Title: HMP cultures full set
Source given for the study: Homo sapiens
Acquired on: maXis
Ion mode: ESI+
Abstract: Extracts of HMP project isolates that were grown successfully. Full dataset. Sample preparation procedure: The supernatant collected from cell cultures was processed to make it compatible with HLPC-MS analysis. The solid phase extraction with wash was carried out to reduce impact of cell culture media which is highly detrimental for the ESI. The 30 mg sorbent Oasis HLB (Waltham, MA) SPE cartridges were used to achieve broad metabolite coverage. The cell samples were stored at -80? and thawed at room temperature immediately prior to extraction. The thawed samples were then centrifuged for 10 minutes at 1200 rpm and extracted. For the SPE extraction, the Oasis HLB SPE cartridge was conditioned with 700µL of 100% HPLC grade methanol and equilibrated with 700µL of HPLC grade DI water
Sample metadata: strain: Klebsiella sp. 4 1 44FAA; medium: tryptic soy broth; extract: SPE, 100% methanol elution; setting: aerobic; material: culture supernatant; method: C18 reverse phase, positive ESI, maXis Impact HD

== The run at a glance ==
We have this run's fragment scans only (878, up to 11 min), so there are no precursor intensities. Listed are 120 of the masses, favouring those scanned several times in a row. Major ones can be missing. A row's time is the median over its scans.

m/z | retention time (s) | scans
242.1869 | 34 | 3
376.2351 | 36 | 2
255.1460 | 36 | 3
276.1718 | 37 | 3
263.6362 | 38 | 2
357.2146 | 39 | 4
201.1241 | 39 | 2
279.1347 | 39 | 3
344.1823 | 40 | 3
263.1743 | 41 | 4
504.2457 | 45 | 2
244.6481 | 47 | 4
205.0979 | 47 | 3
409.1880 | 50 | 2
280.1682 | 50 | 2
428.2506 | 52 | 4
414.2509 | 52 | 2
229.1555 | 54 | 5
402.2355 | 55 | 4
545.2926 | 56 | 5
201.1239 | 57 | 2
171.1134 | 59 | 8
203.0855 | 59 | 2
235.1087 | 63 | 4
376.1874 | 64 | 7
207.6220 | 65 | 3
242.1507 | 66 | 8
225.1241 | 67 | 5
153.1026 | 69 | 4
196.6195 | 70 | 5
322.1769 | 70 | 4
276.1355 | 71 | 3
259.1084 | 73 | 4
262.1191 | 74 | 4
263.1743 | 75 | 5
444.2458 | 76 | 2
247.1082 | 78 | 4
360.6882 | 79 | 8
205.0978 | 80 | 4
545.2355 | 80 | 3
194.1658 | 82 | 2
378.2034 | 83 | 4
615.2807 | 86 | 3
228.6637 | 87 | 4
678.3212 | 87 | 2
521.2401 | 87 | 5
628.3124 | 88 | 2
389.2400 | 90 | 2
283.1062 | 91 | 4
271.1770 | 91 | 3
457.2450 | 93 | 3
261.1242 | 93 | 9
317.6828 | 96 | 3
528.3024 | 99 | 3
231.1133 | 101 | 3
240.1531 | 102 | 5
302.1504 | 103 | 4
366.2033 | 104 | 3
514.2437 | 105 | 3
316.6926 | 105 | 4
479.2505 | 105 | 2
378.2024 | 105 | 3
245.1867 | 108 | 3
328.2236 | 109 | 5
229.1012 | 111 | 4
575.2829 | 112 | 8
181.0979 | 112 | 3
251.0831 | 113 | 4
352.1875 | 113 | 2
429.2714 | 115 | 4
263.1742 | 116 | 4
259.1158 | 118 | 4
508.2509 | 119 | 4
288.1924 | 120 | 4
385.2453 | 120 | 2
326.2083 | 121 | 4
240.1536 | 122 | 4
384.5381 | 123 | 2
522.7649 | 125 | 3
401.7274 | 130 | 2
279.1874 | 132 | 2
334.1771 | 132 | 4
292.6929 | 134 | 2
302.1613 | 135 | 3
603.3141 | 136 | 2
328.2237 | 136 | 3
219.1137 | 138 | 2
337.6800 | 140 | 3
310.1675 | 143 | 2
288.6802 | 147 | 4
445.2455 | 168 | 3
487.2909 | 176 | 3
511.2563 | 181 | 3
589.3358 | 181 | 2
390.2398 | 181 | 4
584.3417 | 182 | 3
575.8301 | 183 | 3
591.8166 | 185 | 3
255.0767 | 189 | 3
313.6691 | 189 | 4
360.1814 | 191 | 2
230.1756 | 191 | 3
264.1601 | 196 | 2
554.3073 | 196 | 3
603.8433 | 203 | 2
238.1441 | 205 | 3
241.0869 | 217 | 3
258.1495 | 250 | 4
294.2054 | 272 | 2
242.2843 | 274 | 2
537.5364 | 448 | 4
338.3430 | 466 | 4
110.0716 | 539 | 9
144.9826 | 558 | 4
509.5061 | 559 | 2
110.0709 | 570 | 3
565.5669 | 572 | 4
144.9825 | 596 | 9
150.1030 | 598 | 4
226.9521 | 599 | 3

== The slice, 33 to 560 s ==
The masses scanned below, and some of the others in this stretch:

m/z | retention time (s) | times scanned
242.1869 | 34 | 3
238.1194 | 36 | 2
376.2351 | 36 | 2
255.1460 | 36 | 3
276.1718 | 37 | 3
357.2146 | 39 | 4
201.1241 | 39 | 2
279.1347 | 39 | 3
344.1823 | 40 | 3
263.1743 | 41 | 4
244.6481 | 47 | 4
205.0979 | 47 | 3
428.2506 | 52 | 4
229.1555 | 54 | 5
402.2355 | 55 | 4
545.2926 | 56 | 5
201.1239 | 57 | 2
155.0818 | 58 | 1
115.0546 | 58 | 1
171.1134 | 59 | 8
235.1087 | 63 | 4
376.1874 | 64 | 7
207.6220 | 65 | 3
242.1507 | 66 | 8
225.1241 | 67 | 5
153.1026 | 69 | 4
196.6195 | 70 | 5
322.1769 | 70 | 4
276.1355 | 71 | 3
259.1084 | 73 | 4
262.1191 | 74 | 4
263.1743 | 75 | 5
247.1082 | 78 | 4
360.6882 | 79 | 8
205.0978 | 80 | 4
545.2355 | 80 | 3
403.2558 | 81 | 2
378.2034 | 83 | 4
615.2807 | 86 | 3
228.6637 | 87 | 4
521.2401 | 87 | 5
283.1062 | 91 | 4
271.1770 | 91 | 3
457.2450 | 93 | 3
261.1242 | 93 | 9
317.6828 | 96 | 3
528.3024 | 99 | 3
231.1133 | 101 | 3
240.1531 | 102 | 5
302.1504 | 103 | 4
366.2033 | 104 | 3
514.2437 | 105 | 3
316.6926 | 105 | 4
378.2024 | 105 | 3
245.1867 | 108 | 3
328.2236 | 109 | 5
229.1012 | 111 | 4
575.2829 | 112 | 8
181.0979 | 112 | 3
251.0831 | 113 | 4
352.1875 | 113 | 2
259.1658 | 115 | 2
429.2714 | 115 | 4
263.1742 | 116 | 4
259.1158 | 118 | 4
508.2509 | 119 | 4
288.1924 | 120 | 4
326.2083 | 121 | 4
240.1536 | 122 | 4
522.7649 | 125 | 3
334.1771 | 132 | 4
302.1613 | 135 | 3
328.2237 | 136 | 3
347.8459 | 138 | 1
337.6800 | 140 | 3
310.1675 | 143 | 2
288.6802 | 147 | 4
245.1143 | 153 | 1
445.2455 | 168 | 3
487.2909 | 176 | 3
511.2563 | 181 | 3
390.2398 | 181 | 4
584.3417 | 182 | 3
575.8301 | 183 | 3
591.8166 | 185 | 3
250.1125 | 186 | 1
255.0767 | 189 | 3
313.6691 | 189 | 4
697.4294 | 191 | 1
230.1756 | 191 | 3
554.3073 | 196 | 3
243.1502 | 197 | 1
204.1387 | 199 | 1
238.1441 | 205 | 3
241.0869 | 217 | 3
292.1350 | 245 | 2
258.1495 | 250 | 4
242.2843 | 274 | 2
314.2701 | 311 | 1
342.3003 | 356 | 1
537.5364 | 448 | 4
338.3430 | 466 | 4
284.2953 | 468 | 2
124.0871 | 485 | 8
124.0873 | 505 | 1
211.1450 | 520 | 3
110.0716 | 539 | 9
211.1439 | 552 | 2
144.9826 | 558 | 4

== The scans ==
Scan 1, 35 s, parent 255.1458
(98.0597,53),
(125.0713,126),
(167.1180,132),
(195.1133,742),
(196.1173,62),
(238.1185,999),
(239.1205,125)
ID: Ion C11H19N4O3+, likely [M+H]+ of C11H18N4O3; structure open.
Peak formulas, by exact mass: 238.1185 C11H16N3O3+ (NH3 lost); 195.1133 C10H15N2O2+ (CH4N2O lost); 167.1180 C9H15N2O+ (C2H4N2O2 lost); 125.0713 C6H9N2O+ (C5H10N2O2 lost); 98.0597 C5H8NO+ (C6H11N3O2 lost)
Ranked candidates for C11H18N4O3 [M+H]+: NC(=O)NCCCC1NC(=O)C2CCCN2C1=O (in silico), p=0.22; not listed, p=0.78

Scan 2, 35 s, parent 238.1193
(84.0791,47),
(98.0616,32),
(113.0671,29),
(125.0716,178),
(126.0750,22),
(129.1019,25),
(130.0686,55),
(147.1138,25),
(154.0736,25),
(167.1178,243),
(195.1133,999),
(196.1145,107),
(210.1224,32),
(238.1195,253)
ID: Elutes with scan 1, and together they fit one molecule, C11H18N4O3, as [M+H]+ there and [M+H-NH3]+ here. So this ion is probably C11H16N3O3+.
Peak formulas, by exact mass: 238.1195 precursor; 195.1133 C10H15N2O2+ (HNCO lost); 167.1178 C9H15N2O+ (C2HNO2 lost); 125.0716 C6H9N2O+ (C5H7NO2 lost)
Ranked candidates for C11H15N3O3 [M+H]+: O=C=NCCCCN1C(=O)C2CCCN2C1=O (in silico), p=0.10; not listed, p=0.90

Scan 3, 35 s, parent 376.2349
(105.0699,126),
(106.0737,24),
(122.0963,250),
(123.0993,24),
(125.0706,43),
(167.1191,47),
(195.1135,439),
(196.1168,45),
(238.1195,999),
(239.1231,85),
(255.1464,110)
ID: Fragments with one fitting formula: 122.0963 C8H12N+, 105.0699 C8H9+.

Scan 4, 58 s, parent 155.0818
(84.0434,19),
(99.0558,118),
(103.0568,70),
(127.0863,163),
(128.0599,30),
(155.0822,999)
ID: Ion C7H11N2O2+, likely [M+H]+ of C7H10N2O2; structure open.
Peak formulas, by exact mass: 155.0822 precursor; 127.0863 C6H11N2O+ (CO lost); 99.0558 C4H7N2O+ (C3H4O lost); 84.0434 C4H6NO+ (C3H5NO lost)

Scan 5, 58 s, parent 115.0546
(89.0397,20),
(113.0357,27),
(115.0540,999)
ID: Tentative composition C9H7+. Possibly formed in the source.

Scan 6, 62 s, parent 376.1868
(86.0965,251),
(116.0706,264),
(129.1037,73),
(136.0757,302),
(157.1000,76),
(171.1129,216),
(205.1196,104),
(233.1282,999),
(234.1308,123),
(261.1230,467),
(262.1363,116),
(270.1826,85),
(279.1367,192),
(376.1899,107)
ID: Ion C19H26N3O5+, likely [M+H]+ of C19H25N3O5; structure open.
Peak formulas, by exact mass: 376.1899 precursor; 279.1367 C17H17N3O+•; 270.1826 C18H24NO+ (CH2N2O4 lost); 261.1230 C14H17N2O3+ (C5H9NO2 lost); 233.1282 C13H17N2O2+ (C6H9NO3 lost); 205.1196 C11H15N3O+•; 171.1129 C8H15N2O2+; 157.1000 C12H13+; 136.0757 C8H10NO+; 116.0706 C5H10NO2+; 86.0965 C5H12N+
Ranked candidates for C19H25N3O5 [M+H]+: Pro-Tyr-Pro, O=C(NC(Cc1ccc(O)cc1)C(=O)N1CCCC1C(=O)O)C1CCCN1, p=0.43; Tyr-Pro-Pro, NC(Cc1ccc(O)cc1)C(=O)N1CCCC1C(=O)N1CCCC1C(=O)O, p=0.03; not listed, p=0.54

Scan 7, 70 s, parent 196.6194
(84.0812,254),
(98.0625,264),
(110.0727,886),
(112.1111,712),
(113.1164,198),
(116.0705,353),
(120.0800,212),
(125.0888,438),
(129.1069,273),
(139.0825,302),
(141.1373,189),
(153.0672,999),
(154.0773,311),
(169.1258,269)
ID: Not annotated.

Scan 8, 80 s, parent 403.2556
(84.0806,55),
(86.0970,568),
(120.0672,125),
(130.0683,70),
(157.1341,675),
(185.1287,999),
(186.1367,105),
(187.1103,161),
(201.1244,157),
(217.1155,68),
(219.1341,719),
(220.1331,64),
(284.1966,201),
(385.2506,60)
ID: Ion C18H35N4O6+, likely [M+H]+ of C18H34N4O6; structure open. Likely class: Polypeptides.
Peak formulas, by exact mass: 284.1966 C14H26N3O3+ (C4H9NO3 lost); 220.1331 C13H18NO2+; 219.1341 C9H19N2O4+ (C9H16N2O2 lost); 201.1244 C12H15N3+•; 187.1103 C13H15O+; 185.1287 C9H17N2O2+; 157.1341 C8H17N2O+; 120.0672 C7H8N2+•; 86.0970 C5H12N+; 84.0806 C5H10N+

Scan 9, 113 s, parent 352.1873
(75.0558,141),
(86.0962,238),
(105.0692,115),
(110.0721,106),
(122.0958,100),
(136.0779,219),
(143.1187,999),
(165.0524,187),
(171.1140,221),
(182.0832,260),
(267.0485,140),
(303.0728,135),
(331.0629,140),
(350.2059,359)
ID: Composition C17H26N3O5+; not identified further. A better scan would help confirm this.

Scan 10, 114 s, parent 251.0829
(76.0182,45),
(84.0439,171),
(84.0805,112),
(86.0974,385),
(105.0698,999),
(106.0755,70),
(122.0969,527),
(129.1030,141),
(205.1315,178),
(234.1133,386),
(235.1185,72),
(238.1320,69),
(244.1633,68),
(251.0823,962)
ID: Ion C10H16N2NaO2S+, likely [M+Na]+ of C10H16N2O2S; structure open. This ion alone may not settle the call.
Peak formulas, by exact mass: 251.0823 precursor; 129.1030 C6H13N2O+ (C4H3NaOS lost); 122.0969 C8H12N+ (C2H4NNaO2S lost); 105.0698 C8H9+ (C2H7N2NaO2S lost); 86.0974 C5H12N+ (C5H4NNaO2S lost); 84.0805 C5H10N+ (C5H6NNaO2S lost); 84.0439 C4H6NO+ (C6H10NNaOS lost)

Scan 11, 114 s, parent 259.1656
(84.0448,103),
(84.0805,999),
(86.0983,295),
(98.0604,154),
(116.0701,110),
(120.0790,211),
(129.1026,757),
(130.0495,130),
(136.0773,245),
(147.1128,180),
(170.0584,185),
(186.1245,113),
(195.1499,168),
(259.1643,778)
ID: Tentative composition C12H23N2O4+. Likely class: Carboxylic acids and derivatives.
Peak formulas, by exact mass: 259.1643 precursor; 195.1499 C11H19N2O+ (CH2O2 + H2O lost); 147.1128 C6H15N2O2+ (C6H8O2 lost); 130.0495 C5H8NO3+ (C7H15NO lost); 129.1026 C6H13N2O+ (C6H10O3 lost); 116.0701 C5H10NO2+ (C7H13NO2 lost); 98.0604 C5H8NO+ (C7H15NO3 lost); 84.0805 C5H10N+ (C7H13NO4 lost); 84.0448 C4H6NO+ (C8H17NO3 lost)
Ranked candidates for C12H22N2O4 [M+H]+: N6-Cyclopentyloxycarbon-yl-lysine (Cyc), NC(CCCCNC(=O)OC1CCCC1)C(=O)O, p=0.38; not listed, p=0.62

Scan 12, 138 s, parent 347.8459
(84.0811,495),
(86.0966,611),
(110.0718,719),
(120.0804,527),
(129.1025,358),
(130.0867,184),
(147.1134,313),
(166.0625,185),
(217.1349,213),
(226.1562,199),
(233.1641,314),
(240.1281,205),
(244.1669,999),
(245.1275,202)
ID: Fragments with one fitting formula: 130.0867 C6H12NO2+, 129.1025 C6H13N2O+, 120.0804 C8H10N+, 86.0966 C5H12N+, 84.0811 C5H10N+.

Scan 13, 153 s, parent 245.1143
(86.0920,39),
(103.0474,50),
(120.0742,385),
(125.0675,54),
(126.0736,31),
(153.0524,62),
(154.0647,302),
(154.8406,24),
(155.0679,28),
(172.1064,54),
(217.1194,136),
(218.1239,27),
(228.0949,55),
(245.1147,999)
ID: Mass differences fit CO to 217.1194.

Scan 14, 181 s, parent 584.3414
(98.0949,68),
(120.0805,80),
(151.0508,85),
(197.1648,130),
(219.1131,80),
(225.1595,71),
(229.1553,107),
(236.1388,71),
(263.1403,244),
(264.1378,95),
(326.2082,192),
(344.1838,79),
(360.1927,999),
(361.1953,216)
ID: Ion C31H46N5O6+, likely [M+H]+ of C31H45N5O6; structure open. Likely class: Polypeptides.
Peak formulas, by exact mass: 344.1838 C20H26NO4+; 264.1378 C18H18NO+; 236.1388 C12H18N3O2+; 229.1553 C11H21N2O3+; 225.1595 C12H21N2O2+; 219.1131 C12H15N2O2+; 197.1648 C11H21N2O+; 151.0508 C7H7N2O2+; 120.0805 C8H10N+; 98.0949 C6H12N+

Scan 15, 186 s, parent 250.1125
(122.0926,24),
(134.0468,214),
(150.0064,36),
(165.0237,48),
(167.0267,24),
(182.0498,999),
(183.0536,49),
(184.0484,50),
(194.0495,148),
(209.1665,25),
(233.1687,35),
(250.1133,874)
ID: Ion C11H16N5S+, likely [M+H]+ of C11H15N5S; structure open. Likely class: Imidazopyrimidines.
Peak formulas, by exact mass: 250.1133 precursor; 194.0495 C7H8N5S+ (C4H8 lost); 182.0498 C6H8N5S+ (C5H8 lost); 165.0237 C6H5N4S+ (C5H11N lost); 134.0468 C5H4N5+ (C6H12S lost)
Ranked candidates for C11H15N5S [M+H]+: N-(3-methylbut-2-enyl)-2-methylsulfanyl-7H-purin-6-amine, CSc1nc(NCC=C(C)C)c2[nH]cnc2n1, p=0.34; not listed, p=0.66

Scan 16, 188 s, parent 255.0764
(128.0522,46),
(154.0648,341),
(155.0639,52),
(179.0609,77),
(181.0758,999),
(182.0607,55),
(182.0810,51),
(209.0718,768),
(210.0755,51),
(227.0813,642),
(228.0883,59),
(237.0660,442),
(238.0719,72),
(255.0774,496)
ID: Level 3: related to the [M+H]+ ion of 3-(9H-pyrido(3,4-b)indol-1-yl)propanoic acid, O=C(O)CCc1nccc2c1[nH]c1ccccc12, with +O -H2 (+13.9793 Da). That gives C14H10N2O3 ([M+H]+). The link is tentative.
Peak formulas, by exact mass: 255.0774 precursor; 237.0660 C14H9N2O2+ (H2O lost); 209.0718 C13H9N2O+ (CH2O2 lost); 182.0607 C12H8NO+ (C2H3NO2 lost); 181.0758 C12H9N2+ (C2H2O3 lost); 154.0648 C11H8N+ (C3H3NO3 lost)

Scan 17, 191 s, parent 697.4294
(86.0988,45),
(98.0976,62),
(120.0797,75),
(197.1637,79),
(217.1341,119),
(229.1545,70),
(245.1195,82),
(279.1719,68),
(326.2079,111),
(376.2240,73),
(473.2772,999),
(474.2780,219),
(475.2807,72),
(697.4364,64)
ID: Ion C37H57N6O7+, likely [M+H]+ of C37H56N6O7; structure open. Likely class: Polypeptides.
Peak formulas, by exact mass: 229.1545 C11H21N2O3+; 217.1341 C13H17N2O+; 197.1637 C11H21N2O+; 120.0797 C8H10N+

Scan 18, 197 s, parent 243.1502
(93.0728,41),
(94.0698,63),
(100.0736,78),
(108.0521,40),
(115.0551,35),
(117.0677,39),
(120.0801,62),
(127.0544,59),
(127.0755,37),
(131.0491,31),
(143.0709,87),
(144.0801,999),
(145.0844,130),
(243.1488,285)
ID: Ion C15H19N2O+, likely [M+H]+ of C15H18N2O; structure open.
Peak formulas, by exact mass: 243.1488 precursor; 144.0801 C10H10N+ (C5H9NO lost); 127.0544 C10H7+ (C5H12N2O lost); 120.0801 C8H10N+ (C7H9NO lost)
Ranked candidates for C15H18N2O [M+H]+: 2-cyclopropyl-N-[2-(1H-indol-3-yl)ethyl]acetamide, O=C(CC1CC1)NCCc1c[nH]c2ccccc12, p=0.12; N-[2-(1H-indol-3-yl)ethyl]pent-4-enamide, C=CCCC(=O)NCCc1c[nH]c2ccccc12, p=0.12; N-[2-(1H-indol-3-yl)ethyl]-3-methylbut-2-enamide, CC(C)=CC(=O)NCCc1c[nH]c2ccccc12, p=0.08; CCC=CC(=O)NCCc1c[nH]c2ccccc12 (in silico), p=0.07; not listed, p=0.61

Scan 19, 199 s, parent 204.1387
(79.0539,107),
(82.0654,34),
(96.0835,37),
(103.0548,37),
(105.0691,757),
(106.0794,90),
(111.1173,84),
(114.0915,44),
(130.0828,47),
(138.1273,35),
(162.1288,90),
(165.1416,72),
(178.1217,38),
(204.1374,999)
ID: Composition C13H18NO+; not identified further. Likely class: Benzene and substituted derivatives.
Peak formulas, by exact mass: 204.1374 precursor; 178.1217 C11H16NO+ (C2H2 lost); 138.1273 C9H16N+ (C4H2O lost); 114.0915 C6H12NO+ (C7H6 lost); 111.1173 C8H15+ (C5H3NO lost); 105.0691 C8H9+ (C5H9NO lost); 103.0548 C8H7+ (C5H11NO lost); 82.0654 C5H8N+ (C8H10O lost); 79.0539 C6H7+ (C7H11NO lost)

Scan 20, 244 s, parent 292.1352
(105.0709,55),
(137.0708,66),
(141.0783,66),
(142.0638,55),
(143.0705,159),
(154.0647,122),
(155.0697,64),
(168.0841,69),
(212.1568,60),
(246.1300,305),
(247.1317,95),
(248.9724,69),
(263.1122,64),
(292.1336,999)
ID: Mass differences fit CH2O2 to 246.1300.

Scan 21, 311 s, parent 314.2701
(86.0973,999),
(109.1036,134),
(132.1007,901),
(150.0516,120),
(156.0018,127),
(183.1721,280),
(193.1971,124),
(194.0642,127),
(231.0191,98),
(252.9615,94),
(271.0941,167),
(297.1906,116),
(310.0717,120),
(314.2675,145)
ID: [M+H]+ of C18H35NO3; a weak lead is 2-(dodecanoylamino)-4-methylpentanoic acid, CCCCCCCCCCCC(=O)NC(CC(C)C)C(=O)O or something close to it. Likely class: Carboxylic acids and derivatives.
Peak formulas, by exact mass: 314.2675 precursor; 132.1007 C6H14NO2+ (C12H22O lost); 86.0973 C5H12N+
Ranked candidates for C18H35NO3 [M+H]+: 2-(dodecanoylamino)-4-methylpentanoic acid, CCCCCCCCCCCC(=O)NC(CC(C)C)C(=O)O, p=0.32; 2-(dodecanoylamino)hexanoic acid, CCCCCCCCCCCC(=O)NC(CCCC)C(=O)O, p=0.06; 2-(dodecanoylamino)-3-methylpentanoic acid, CCCCCCCCCCCC(=O)NC(C(=O)O)C(C)CC, p=0.05; not listed, p=0.57

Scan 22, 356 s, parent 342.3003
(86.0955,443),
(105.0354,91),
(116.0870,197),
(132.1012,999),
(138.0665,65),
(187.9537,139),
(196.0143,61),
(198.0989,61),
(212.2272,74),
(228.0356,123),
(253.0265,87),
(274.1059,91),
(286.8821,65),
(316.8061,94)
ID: [M+H]+ of C20H39NO3; a weak lead is Leu-C14:0, CCCCCCCCCCCCCC(=O)NC(CC(C)C)C(=O)O or something close to it. Likely class: Carboxylic acids and derivatives.
Peak formulas, by exact mass: 132.1012 C6H14NO2+; 86.0955 C5H12N+

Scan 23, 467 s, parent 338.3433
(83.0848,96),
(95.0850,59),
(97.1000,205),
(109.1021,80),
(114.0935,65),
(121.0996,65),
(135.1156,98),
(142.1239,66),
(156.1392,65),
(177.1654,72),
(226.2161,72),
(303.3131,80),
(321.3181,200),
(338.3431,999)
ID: Ion C22H44NO+, likely [M+H]+ of C22H43NO; structure open.

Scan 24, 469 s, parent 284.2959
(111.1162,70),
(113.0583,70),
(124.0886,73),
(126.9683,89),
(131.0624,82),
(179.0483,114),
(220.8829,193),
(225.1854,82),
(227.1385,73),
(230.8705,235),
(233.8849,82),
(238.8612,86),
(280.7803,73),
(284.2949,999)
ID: Tentative composition C18H38NO+. A better scan would help confirm this.

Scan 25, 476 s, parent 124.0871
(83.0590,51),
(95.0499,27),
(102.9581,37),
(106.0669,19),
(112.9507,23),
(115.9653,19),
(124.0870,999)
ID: Tentative composition C6H10N3+.

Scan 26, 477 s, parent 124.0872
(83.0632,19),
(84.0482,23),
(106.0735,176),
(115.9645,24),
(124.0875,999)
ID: Composition C6H10N3+; not identified further. A better scan would help confirm this.

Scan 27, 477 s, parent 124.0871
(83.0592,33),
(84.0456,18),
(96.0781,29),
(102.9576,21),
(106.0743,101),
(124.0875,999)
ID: Tentative composition C6H10N3+.

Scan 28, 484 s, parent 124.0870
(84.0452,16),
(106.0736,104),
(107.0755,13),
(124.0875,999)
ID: Ion C6H10N3+, likely [M+H]+ of C6H9N3; structure open.

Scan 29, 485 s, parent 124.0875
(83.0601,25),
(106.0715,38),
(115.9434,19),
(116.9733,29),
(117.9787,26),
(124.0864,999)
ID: Composition C6H10N3+; not identified further. A better scan would help confirm this.

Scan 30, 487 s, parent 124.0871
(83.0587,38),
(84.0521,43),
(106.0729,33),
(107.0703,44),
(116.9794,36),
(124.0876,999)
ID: Composition C6H10N3+; not identified further.

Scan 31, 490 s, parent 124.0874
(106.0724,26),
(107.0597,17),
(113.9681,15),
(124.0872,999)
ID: Ion C6H10N3+, likely [M+H]+ of C6H9N3; structure open.

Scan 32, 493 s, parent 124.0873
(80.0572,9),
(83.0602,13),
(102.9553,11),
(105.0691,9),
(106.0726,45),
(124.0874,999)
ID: Tentative composition C6H10N3+. A better scan would help confirm this.

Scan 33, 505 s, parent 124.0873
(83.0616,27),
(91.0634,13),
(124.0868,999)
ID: Tentative composition C6H10N3+. A better scan would help confirm this.

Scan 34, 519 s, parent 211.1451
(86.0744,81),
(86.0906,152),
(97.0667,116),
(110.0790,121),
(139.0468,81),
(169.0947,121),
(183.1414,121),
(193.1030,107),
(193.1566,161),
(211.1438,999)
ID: Tentative composition C11H19N2O2+. A better scan would help confirm this.

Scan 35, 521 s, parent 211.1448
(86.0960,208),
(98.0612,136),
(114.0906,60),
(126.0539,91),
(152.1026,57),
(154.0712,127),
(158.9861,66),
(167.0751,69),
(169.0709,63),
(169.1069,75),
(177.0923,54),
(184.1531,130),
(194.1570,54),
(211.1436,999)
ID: Ion C11H19N2O2+, likely [M+H]+ of C11H18N2O2; structure open.

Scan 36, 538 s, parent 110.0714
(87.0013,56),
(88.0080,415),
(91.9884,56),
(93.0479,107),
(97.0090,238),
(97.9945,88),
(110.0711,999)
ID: Tentative composition C5H8N3+.

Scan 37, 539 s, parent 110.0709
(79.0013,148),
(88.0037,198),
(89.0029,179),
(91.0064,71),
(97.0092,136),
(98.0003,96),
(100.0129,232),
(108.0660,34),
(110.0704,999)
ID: Composition C5H8N3+; not identified further. A better scan would help confirm this.

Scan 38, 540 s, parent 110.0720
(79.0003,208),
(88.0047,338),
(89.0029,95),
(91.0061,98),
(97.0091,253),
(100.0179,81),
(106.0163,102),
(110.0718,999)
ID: Composition C5H8N3+; not identified further. A better scan would help confirm this.

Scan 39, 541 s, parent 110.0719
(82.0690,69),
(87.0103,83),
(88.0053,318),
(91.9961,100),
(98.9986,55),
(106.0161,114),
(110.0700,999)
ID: Tentative composition C5H8N3+. A better scan would help confirm this.

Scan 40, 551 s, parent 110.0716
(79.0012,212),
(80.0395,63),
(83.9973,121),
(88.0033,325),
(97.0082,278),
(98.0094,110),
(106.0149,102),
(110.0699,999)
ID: Ion C5H8N3+, likely [M+H]+ of C5H7N3; structure open.

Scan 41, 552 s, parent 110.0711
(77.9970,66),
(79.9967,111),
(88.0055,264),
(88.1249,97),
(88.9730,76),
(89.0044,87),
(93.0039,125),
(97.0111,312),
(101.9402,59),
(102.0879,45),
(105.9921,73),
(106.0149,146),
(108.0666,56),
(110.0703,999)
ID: Ion C5H8N3+, likely [M+H]+ of C5H7N3; structure open.

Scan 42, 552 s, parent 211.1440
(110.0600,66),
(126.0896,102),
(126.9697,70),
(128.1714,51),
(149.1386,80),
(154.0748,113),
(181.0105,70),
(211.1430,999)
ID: Composition C11H19N2O2+; not identified further. A better scan would help confirm this.

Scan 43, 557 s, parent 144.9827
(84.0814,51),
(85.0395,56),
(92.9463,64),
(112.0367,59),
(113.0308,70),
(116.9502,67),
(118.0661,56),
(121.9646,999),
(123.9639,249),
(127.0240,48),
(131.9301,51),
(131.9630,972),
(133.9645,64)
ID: Likely inorganic or metal-containing ion.

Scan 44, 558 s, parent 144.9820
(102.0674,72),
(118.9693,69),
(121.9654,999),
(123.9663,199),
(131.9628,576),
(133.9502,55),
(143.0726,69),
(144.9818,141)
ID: Likely inorganic or metal-containing ion.

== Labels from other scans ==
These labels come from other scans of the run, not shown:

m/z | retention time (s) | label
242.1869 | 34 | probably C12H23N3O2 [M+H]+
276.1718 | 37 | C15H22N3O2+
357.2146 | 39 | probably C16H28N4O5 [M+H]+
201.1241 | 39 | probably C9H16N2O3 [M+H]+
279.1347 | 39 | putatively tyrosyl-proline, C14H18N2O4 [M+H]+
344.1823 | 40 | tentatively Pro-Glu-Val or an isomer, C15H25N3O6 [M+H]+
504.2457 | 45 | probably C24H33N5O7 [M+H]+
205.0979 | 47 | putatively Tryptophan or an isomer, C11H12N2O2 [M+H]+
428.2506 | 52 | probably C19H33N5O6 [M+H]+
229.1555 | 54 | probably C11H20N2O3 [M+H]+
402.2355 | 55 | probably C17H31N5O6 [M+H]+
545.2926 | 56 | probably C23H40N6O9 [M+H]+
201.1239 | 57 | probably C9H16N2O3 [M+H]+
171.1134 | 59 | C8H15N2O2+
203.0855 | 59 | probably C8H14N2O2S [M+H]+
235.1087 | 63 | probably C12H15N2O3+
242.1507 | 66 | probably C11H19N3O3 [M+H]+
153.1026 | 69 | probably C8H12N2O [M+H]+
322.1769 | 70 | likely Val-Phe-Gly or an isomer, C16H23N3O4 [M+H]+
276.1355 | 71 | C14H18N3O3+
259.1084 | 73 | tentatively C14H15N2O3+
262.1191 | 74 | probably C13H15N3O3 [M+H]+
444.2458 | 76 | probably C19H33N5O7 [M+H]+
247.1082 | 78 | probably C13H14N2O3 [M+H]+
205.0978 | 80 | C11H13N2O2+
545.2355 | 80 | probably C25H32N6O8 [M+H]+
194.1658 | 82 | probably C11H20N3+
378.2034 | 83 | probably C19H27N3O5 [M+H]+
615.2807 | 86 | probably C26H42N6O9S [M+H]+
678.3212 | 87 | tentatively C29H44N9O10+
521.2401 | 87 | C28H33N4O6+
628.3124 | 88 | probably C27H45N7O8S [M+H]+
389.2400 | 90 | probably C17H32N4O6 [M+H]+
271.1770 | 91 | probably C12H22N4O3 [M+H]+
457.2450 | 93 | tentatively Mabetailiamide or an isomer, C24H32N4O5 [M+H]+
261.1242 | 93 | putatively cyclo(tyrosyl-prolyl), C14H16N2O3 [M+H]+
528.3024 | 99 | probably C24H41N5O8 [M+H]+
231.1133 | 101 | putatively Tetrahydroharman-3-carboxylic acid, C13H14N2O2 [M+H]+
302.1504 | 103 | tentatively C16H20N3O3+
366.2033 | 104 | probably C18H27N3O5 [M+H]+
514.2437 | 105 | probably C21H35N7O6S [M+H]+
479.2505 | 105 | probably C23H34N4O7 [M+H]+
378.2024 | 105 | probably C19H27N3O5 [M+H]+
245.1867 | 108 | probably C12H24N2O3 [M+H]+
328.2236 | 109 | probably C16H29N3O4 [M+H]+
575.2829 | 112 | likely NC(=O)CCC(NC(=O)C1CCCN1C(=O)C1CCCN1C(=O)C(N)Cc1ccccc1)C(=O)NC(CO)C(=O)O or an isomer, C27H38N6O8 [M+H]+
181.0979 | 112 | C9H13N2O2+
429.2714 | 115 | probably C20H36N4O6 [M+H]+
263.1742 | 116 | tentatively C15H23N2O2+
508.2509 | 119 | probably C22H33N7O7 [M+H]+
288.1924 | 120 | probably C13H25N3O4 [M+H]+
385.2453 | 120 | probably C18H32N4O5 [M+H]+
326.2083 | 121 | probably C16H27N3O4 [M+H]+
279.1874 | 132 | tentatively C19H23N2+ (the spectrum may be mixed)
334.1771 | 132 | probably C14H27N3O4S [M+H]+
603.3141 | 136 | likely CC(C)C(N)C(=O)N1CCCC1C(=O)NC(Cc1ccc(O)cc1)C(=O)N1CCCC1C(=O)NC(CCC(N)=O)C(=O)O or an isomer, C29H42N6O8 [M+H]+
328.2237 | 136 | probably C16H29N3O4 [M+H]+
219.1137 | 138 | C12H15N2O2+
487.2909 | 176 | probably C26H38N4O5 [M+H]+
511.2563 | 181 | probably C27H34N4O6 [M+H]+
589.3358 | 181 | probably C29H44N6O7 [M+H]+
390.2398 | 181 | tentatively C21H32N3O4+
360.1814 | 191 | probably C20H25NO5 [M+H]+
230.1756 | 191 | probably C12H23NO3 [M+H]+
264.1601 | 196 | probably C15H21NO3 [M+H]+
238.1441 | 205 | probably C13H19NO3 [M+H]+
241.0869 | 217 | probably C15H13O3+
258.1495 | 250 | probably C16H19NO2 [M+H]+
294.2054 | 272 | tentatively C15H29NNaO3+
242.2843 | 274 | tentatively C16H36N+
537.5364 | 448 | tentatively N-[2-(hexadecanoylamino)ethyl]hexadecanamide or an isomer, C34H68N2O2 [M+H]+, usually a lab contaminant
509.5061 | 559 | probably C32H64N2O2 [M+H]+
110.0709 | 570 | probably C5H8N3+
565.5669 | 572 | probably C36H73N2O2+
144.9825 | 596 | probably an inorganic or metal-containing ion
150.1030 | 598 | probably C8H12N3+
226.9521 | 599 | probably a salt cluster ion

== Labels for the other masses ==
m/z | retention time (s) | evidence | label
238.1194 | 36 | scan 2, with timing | probably [M+H-NH3]+ of the molecule that gives 255.1460 (C11H18N4O3)
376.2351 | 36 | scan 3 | unassigned
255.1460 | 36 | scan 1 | probably C11H18N4O3 [M+H]+
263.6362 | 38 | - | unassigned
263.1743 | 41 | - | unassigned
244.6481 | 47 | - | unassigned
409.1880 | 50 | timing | probably [2M+H]+ of the molecule that gives 205.0979 (putatively Tryptophan or an isomer)
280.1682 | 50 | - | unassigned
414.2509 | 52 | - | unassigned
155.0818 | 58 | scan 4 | probably C7H10N2O2 [M+H]+
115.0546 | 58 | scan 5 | tentatively C9H7+
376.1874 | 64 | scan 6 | probably C19H25N3O5 [M+H]+
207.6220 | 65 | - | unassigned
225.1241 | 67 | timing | probably [M+H-NH3]+ of the molecule that gives 242.1507 (C11H19N3O3)
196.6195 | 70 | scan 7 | unassigned
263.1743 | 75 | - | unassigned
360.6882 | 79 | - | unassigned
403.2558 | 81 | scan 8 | probably C18H34N4O6 [M+H]+
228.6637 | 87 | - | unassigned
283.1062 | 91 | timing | probably [M+Na]+ of the molecule that gives 261.1242 (putatively cyclo(tyrosyl-prolyl))
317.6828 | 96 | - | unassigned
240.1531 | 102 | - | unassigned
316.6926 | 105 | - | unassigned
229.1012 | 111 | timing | probably [M+H]+ of the molecule that gives 251.0831 (C10H16N2O2S)
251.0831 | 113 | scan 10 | probably C10H16N2O2S [M+Na]+
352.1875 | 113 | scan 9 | probably C17H26N3O5+
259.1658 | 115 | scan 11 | tentatively C12H23N2O4+
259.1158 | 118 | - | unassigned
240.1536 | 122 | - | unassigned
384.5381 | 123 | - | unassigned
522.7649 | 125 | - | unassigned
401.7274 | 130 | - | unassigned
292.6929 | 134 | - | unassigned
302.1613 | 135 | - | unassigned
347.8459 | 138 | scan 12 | unassigned
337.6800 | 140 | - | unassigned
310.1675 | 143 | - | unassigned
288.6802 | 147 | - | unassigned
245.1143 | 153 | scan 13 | unassigned
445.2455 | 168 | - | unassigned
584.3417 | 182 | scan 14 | probably C31H45N5O6 [M+H]+
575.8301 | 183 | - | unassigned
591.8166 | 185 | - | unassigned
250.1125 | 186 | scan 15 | probably C11H15N5S [M+H]+
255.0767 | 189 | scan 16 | probably C14H10N2O3 [M+H]+
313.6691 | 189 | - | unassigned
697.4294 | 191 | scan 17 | probably C37H56N6O7 [M+H]+
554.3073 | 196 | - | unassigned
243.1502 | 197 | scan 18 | probably C15H18N2O [M+H]+
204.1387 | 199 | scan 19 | C13H18NO+
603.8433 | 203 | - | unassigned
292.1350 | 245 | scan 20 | unassigned
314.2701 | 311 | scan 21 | tentatively 2-(dodecanoylamino)-4-methylpentanoic acid or an isomer, C18H35NO3 [M+H]+
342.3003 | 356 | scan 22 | tentatively Leu-C14:0 or an isomer, C20H39NO3 [M+H]+
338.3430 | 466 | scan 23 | probably C22H43NO [M+H]+
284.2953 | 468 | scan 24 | tentatively C18H38NO+
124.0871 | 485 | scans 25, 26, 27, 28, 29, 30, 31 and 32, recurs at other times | probably C6H9N3 [M+H]+ (perhaps background, or a peak's tail)
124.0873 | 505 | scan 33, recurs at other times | tentatively C6H10N3+ (perhaps background, or a peak's tail)
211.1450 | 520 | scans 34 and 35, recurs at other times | probably C11H18N2O2 [M+H]+ (perhaps background, or a peak's tail)
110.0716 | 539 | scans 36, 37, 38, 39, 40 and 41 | probably C5H7N3 [M+H]+
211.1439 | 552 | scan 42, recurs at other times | probably C11H19N2O2+ (perhaps background, or a peak's tail)
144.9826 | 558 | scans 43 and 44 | probably an inorganic or metal-containing ion

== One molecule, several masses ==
- At 36 s, 2 masses probably come from one molecule, C11H18N4O3: 255.1460 [M+H]+ and 238.1194 [M+H-NH3]+.
- At 47 s, 2 masses probably come from one molecule, putatively Tryptophan or an isomer (C11H12N2O2): 205.0979 [M+H]+ and 409.1880 [2M+H]+.
- At 66 s, 2 masses probably come from one molecule, C11H19N3O3: 242.1507 [M+H]+ and 225.1241 [M+H-NH3]+.
- At 93 s, 2 masses probably come from one molecule, putatively cyclo(tyrosyl-prolyl) (C14H16N2O3): 261.1242 [M+H]+ and 283.1062 [M+Na]+.
- At 113 s, 2 masses probably come from one molecule, C10H16N2O2S: 251.0831 [M+Na]+ and 229.1012 [M+H]+.